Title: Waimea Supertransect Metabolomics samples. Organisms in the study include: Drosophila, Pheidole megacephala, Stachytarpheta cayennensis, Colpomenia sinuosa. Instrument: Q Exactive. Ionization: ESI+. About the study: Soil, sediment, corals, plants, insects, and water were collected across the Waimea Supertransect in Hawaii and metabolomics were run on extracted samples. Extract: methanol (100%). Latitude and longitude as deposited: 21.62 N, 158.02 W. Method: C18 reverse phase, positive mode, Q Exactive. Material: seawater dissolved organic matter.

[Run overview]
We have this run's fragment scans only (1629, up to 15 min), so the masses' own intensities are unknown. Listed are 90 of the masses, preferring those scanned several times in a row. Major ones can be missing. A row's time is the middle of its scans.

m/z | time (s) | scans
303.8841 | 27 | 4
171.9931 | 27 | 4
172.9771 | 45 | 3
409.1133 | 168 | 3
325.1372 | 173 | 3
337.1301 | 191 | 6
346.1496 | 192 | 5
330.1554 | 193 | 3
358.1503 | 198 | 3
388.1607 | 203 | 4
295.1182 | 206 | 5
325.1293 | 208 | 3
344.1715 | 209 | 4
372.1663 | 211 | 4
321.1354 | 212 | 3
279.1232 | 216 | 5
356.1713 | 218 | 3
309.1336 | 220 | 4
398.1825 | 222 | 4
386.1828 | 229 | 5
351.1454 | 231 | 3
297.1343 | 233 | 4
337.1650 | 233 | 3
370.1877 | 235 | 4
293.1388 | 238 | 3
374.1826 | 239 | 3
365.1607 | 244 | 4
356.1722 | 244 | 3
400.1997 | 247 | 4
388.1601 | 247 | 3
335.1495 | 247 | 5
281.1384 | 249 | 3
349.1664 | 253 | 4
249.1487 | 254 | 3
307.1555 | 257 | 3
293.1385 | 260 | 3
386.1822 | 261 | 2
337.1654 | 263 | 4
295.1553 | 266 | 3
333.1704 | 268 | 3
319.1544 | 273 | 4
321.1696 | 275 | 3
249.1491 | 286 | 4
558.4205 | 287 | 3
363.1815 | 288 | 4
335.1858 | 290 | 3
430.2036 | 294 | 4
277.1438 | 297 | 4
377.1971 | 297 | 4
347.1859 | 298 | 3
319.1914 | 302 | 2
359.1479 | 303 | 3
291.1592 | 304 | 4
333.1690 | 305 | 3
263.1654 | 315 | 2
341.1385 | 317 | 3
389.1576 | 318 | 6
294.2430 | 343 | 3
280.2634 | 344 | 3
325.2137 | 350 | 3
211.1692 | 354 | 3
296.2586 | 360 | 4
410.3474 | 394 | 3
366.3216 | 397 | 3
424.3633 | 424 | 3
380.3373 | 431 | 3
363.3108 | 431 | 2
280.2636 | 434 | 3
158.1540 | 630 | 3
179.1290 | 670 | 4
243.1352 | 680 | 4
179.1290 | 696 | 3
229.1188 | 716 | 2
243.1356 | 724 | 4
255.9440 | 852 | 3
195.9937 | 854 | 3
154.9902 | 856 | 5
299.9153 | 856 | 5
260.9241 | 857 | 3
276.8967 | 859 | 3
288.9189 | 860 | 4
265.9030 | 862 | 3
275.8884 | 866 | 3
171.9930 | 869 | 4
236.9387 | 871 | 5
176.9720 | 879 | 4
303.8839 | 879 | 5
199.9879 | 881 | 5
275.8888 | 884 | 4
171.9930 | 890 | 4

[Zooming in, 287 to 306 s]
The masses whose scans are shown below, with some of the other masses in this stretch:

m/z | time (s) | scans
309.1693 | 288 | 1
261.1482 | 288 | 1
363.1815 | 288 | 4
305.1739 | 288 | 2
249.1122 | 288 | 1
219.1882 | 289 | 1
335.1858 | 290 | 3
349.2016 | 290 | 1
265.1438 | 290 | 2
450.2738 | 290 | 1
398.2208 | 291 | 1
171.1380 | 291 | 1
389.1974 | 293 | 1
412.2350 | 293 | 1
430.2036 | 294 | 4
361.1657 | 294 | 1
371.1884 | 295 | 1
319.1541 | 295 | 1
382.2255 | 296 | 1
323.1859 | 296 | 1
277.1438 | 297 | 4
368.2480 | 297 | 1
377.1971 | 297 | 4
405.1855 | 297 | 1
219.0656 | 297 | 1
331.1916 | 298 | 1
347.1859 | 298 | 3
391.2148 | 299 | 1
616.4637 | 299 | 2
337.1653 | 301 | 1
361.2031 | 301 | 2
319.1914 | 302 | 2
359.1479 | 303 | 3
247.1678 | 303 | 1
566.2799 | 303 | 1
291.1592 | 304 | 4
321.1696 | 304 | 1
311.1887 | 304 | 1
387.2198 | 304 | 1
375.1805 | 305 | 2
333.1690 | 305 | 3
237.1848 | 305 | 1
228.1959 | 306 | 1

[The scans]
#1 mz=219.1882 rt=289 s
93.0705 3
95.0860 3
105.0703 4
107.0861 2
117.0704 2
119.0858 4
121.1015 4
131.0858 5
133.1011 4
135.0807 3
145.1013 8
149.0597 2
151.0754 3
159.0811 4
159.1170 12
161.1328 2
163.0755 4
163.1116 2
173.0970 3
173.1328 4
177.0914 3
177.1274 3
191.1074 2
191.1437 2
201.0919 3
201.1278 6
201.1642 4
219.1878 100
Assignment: Fragments with one fitting formula: 93.0705 C7H9+. No confident formula. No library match.

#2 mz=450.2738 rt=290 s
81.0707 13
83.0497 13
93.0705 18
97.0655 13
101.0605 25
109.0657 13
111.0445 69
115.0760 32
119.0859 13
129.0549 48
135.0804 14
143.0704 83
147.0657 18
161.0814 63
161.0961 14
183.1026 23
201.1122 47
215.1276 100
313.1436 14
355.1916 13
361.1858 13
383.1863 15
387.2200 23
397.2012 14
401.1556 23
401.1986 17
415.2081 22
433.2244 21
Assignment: Fragments with one fitting formula: 109.0657 C7H9O+, 101.0605 C5H9O2+, 97.0655 C6H9O+, 93.0705 C7H9+, 81.0707 C6H9+. No confident formula. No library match.

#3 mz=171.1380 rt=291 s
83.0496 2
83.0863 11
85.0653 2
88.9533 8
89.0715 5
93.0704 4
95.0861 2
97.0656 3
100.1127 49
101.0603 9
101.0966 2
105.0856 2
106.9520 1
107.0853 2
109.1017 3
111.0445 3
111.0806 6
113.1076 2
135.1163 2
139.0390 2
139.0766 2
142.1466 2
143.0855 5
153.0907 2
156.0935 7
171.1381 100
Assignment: Peaks explained: 111.0806 C7H11O+, 101.0603 C5H9O2+, 83.0863 C6H11+. Likely formula C10H18O2 ([M+H]+, ion C10H19O2+).

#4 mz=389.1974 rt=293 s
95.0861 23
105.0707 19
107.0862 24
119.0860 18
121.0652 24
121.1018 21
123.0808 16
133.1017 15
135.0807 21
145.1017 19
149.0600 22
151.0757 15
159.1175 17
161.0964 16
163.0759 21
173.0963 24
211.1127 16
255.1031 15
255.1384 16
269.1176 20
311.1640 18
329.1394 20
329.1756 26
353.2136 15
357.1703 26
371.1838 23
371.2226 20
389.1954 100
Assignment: Fragments: 357.1703 C21H25O5+, 329.1756 C20H25O4+, 121.0652 C8H9O+, 107.0862 C8H11+. Best ion formula, uncertain: C22H29O6+.

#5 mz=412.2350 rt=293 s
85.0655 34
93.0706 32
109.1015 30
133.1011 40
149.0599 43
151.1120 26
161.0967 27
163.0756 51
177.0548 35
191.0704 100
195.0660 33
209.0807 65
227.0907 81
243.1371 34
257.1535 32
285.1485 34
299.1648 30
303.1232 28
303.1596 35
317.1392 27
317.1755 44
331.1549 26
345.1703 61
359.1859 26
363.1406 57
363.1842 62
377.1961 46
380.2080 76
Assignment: Best ion formula, uncertain: C21H34NO7+. This scan alone may not settle the call.

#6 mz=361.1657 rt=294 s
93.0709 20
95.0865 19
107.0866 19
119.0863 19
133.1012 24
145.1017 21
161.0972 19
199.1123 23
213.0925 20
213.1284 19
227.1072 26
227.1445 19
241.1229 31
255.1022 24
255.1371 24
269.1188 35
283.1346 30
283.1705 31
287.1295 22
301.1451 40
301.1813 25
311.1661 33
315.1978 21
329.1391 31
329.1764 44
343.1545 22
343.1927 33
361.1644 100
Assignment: Mass differences fit C2H4O2 to 301.1451, C6H10O5 to 199.1123. Fragments: 329.1391 C19H21O5+, 301.1451 C18H21O4+, 283.1705 C19H23O2+, 283.1346 C18H19O3+, 269.1188 C17H17O3+, 241.1229 C16H17O2+. Likely formula C20H24O6 ([M+H]+, ion C20H25O6+).

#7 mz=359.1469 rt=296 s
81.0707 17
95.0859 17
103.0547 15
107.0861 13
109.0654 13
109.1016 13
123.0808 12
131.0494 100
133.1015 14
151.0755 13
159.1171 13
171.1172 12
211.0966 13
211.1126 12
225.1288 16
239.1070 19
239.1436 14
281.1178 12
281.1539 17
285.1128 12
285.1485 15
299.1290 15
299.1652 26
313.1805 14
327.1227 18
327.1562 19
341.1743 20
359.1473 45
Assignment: Mass differences fit CH4O to 327.1227, C2H2O3 to 285.1485. Fragments: 327.1227 C17H20NaO5+, 281.1539 C17H22NaO2+, 239.1070 C16H15O2+, 131.0494 C9H7O+, 95.0859 C7H11+, 81.0707 C6H9+. Best ion formula, uncertain: C18H24NaO6+.

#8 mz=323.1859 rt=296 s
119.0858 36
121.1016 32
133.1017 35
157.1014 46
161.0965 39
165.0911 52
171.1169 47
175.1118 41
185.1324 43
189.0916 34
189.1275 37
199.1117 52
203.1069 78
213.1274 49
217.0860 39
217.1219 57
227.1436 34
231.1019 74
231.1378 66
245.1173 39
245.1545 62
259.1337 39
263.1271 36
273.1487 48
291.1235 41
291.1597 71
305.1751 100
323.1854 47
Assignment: Assigned product ions: 305.1751 C18H25O4+, 203.1069 C13H15O2+. Composition C18H27O5+; not identified further.

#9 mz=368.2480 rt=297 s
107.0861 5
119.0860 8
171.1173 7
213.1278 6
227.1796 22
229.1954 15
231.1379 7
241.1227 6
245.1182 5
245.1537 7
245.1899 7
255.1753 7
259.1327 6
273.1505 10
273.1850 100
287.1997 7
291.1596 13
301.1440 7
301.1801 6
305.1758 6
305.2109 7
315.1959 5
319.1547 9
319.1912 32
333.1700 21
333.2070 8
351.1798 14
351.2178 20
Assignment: Fragments with one fitting formula: 119.0860 C9H11+, 107.0861 C8H11+. No confident formula. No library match.

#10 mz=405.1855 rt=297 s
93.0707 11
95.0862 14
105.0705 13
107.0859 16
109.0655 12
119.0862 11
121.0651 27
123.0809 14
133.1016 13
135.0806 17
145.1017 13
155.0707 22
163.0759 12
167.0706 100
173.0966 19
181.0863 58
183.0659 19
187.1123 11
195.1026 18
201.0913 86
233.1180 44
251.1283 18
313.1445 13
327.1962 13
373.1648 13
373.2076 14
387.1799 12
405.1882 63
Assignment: Fragments with one fitting formula: 145.1017 C11H13+, 133.1016 C10H13+, 107.0859 C8H11+, 105.0705 C8H9+, 95.0862 C7H11+. Tentative formulas, best first: C21H29N2O4S+ 0.15; C17H29N2O9+ 0.08. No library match.

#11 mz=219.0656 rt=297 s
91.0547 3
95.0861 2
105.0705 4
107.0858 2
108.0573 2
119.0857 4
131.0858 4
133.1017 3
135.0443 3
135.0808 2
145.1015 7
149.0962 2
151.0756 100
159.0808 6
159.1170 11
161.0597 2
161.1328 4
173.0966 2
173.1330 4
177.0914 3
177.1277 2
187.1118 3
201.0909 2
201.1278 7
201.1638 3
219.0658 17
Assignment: Best ion formula, uncertain: C12H11O4+.

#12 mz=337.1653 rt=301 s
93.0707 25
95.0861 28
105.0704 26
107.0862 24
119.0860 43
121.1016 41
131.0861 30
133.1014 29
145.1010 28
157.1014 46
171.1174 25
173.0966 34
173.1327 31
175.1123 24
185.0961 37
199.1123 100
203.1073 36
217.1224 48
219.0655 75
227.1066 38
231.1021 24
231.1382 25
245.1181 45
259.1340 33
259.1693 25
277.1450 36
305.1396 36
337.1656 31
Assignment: Mass differences fit CH4O to 305.1396, C2H4O2 to 277.1450, C6H10O5 to 175.1123, C6H12O6 to 157.1014. Peaks explained: 219.0655 C12H11O4+, 217.1224 C14H17O2+, 199.1123 C14H15O+. Likely formula C18H24O6 ([M+H]+, ion C18H25O6+).

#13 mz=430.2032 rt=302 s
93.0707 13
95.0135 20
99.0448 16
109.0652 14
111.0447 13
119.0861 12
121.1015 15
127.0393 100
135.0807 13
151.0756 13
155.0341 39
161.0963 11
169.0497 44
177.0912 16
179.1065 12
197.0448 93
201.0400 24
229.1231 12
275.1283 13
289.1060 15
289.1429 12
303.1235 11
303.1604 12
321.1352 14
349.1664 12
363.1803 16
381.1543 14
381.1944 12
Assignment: Fragments with one fitting formula: 121.1015 C9H13+, 111.0447 C6H7O2+, 99.0448 C5H7O2+, 95.0135 C5H3O2+, 93.0707 C7H9+. No confident formula. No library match.

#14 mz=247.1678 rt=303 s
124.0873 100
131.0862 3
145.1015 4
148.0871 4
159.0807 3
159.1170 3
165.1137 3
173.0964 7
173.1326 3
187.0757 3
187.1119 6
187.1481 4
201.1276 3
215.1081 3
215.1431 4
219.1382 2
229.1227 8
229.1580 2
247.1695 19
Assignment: Best ion formula, uncertain: C16H23O2+. This scan alone may not settle the call.

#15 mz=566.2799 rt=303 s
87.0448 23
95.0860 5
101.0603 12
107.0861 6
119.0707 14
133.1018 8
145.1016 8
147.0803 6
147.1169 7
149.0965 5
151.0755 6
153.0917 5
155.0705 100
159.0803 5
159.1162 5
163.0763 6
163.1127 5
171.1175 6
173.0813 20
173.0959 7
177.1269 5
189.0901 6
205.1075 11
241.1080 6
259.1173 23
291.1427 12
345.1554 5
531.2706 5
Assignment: Assigned product ions: 259.1173 C12H19O6+, 173.0813 C8H13O4+, 155.0705 C8H11O3+, 87.0448 C4H7O2+. Likely formula C25H40O13 ([M+NH4]+, ion C25H44NO13+). Likely class: Carboxylic acids and derivatives.

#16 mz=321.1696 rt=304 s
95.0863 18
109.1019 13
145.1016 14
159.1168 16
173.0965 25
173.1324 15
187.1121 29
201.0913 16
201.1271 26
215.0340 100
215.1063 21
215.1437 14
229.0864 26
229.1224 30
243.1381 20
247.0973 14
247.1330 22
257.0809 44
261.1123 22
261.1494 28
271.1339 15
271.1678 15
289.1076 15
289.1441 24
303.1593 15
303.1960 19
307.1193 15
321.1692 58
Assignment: Mass differences fit H2O to 303.1593, CH4O to 289.1441, C2H4O2 to 261.1494, C6H10O5 to 159.1168. Likely formula C18H24O5 ([M+H]+, ion C18H25O5+). This scan alone may not settle the call.

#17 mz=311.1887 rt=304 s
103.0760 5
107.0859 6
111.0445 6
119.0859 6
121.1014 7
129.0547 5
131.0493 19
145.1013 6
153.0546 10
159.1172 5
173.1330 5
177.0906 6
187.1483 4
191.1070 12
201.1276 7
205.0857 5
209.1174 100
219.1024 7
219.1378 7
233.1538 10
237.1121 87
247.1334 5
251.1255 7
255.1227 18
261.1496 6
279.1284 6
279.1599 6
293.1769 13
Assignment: Fragments with one fitting formula: 159.1172 C12H15+, 145.1013 C11H13+, 121.1014 C9H13+, 119.0859 C9H11+, 107.0859 C8H11+. No confident formula. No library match.

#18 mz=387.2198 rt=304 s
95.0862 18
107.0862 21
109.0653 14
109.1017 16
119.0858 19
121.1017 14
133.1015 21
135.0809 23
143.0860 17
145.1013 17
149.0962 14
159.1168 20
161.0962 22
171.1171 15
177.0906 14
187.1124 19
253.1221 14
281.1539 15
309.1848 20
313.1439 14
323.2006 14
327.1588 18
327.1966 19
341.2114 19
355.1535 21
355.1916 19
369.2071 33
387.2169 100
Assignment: Peaks explained: 369.2071 C23H29O4+, 161.0962 C11H13O+, 135.0809 C9H11O+. Composition C23H31O5+; not identified further.

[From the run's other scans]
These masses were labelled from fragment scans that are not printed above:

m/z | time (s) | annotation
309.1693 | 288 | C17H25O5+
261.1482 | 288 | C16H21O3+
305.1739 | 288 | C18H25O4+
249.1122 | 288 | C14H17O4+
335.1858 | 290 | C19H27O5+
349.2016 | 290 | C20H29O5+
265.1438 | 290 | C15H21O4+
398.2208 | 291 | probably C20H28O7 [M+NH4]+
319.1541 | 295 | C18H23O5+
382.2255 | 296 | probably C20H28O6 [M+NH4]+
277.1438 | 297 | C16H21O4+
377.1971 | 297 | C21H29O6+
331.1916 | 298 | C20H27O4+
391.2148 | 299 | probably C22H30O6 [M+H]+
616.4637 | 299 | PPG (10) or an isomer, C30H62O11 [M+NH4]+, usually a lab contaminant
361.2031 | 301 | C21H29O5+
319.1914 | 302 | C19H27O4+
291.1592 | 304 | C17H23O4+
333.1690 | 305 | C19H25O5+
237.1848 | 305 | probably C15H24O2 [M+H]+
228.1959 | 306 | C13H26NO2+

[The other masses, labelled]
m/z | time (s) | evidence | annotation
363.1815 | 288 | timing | probably [M+H-H2O]+ of the molecule that gives 398.2208 (C20H28O7)
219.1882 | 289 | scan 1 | no label
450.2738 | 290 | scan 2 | no label
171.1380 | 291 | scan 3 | probably C10H18O2 [M+H]+
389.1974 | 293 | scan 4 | tentatively C22H29O6+
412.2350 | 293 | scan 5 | tentatively C21H34NO7+
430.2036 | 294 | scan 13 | no label
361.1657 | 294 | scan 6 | probably C20H24O6 [M+H]+
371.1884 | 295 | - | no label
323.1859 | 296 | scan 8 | C18H27O5+
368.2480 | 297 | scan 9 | no label
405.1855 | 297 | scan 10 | no label
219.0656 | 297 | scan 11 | tentatively C12H11O4+
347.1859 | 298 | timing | probably [M+H-H2O]+ of the molecule that gives 382.2255 (C20H28O6)
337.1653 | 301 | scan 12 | probably C18H24O6 [M+H]+
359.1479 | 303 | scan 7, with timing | probably [M+Na]+ of the molecule that gives 337.1653 (C18H24O6)
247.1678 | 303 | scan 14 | tentatively C16H23O2+
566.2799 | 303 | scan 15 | probably C25H40O13 [M+NH4]+
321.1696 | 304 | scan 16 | probably C18H24O5 [M+H]+
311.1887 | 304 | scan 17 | no label
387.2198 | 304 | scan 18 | C23H31O5+
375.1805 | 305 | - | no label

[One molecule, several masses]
- At 291 s, 2 masses probably come from one molecule, C20H28O7: 398.2208 [M+NH4]+ and 363.1815 [M+H-H2O]+.
- At 296 s, 2 masses probably come from one molecule, C20H28O6: 382.2255 [M+NH4]+ and 347.1859 [M+H-H2O]+.
- At 301 s, 2 masses probably come from one molecule, C18H24O6: 337.1653 [M+H]+ and 359.1479 [M+Na]+.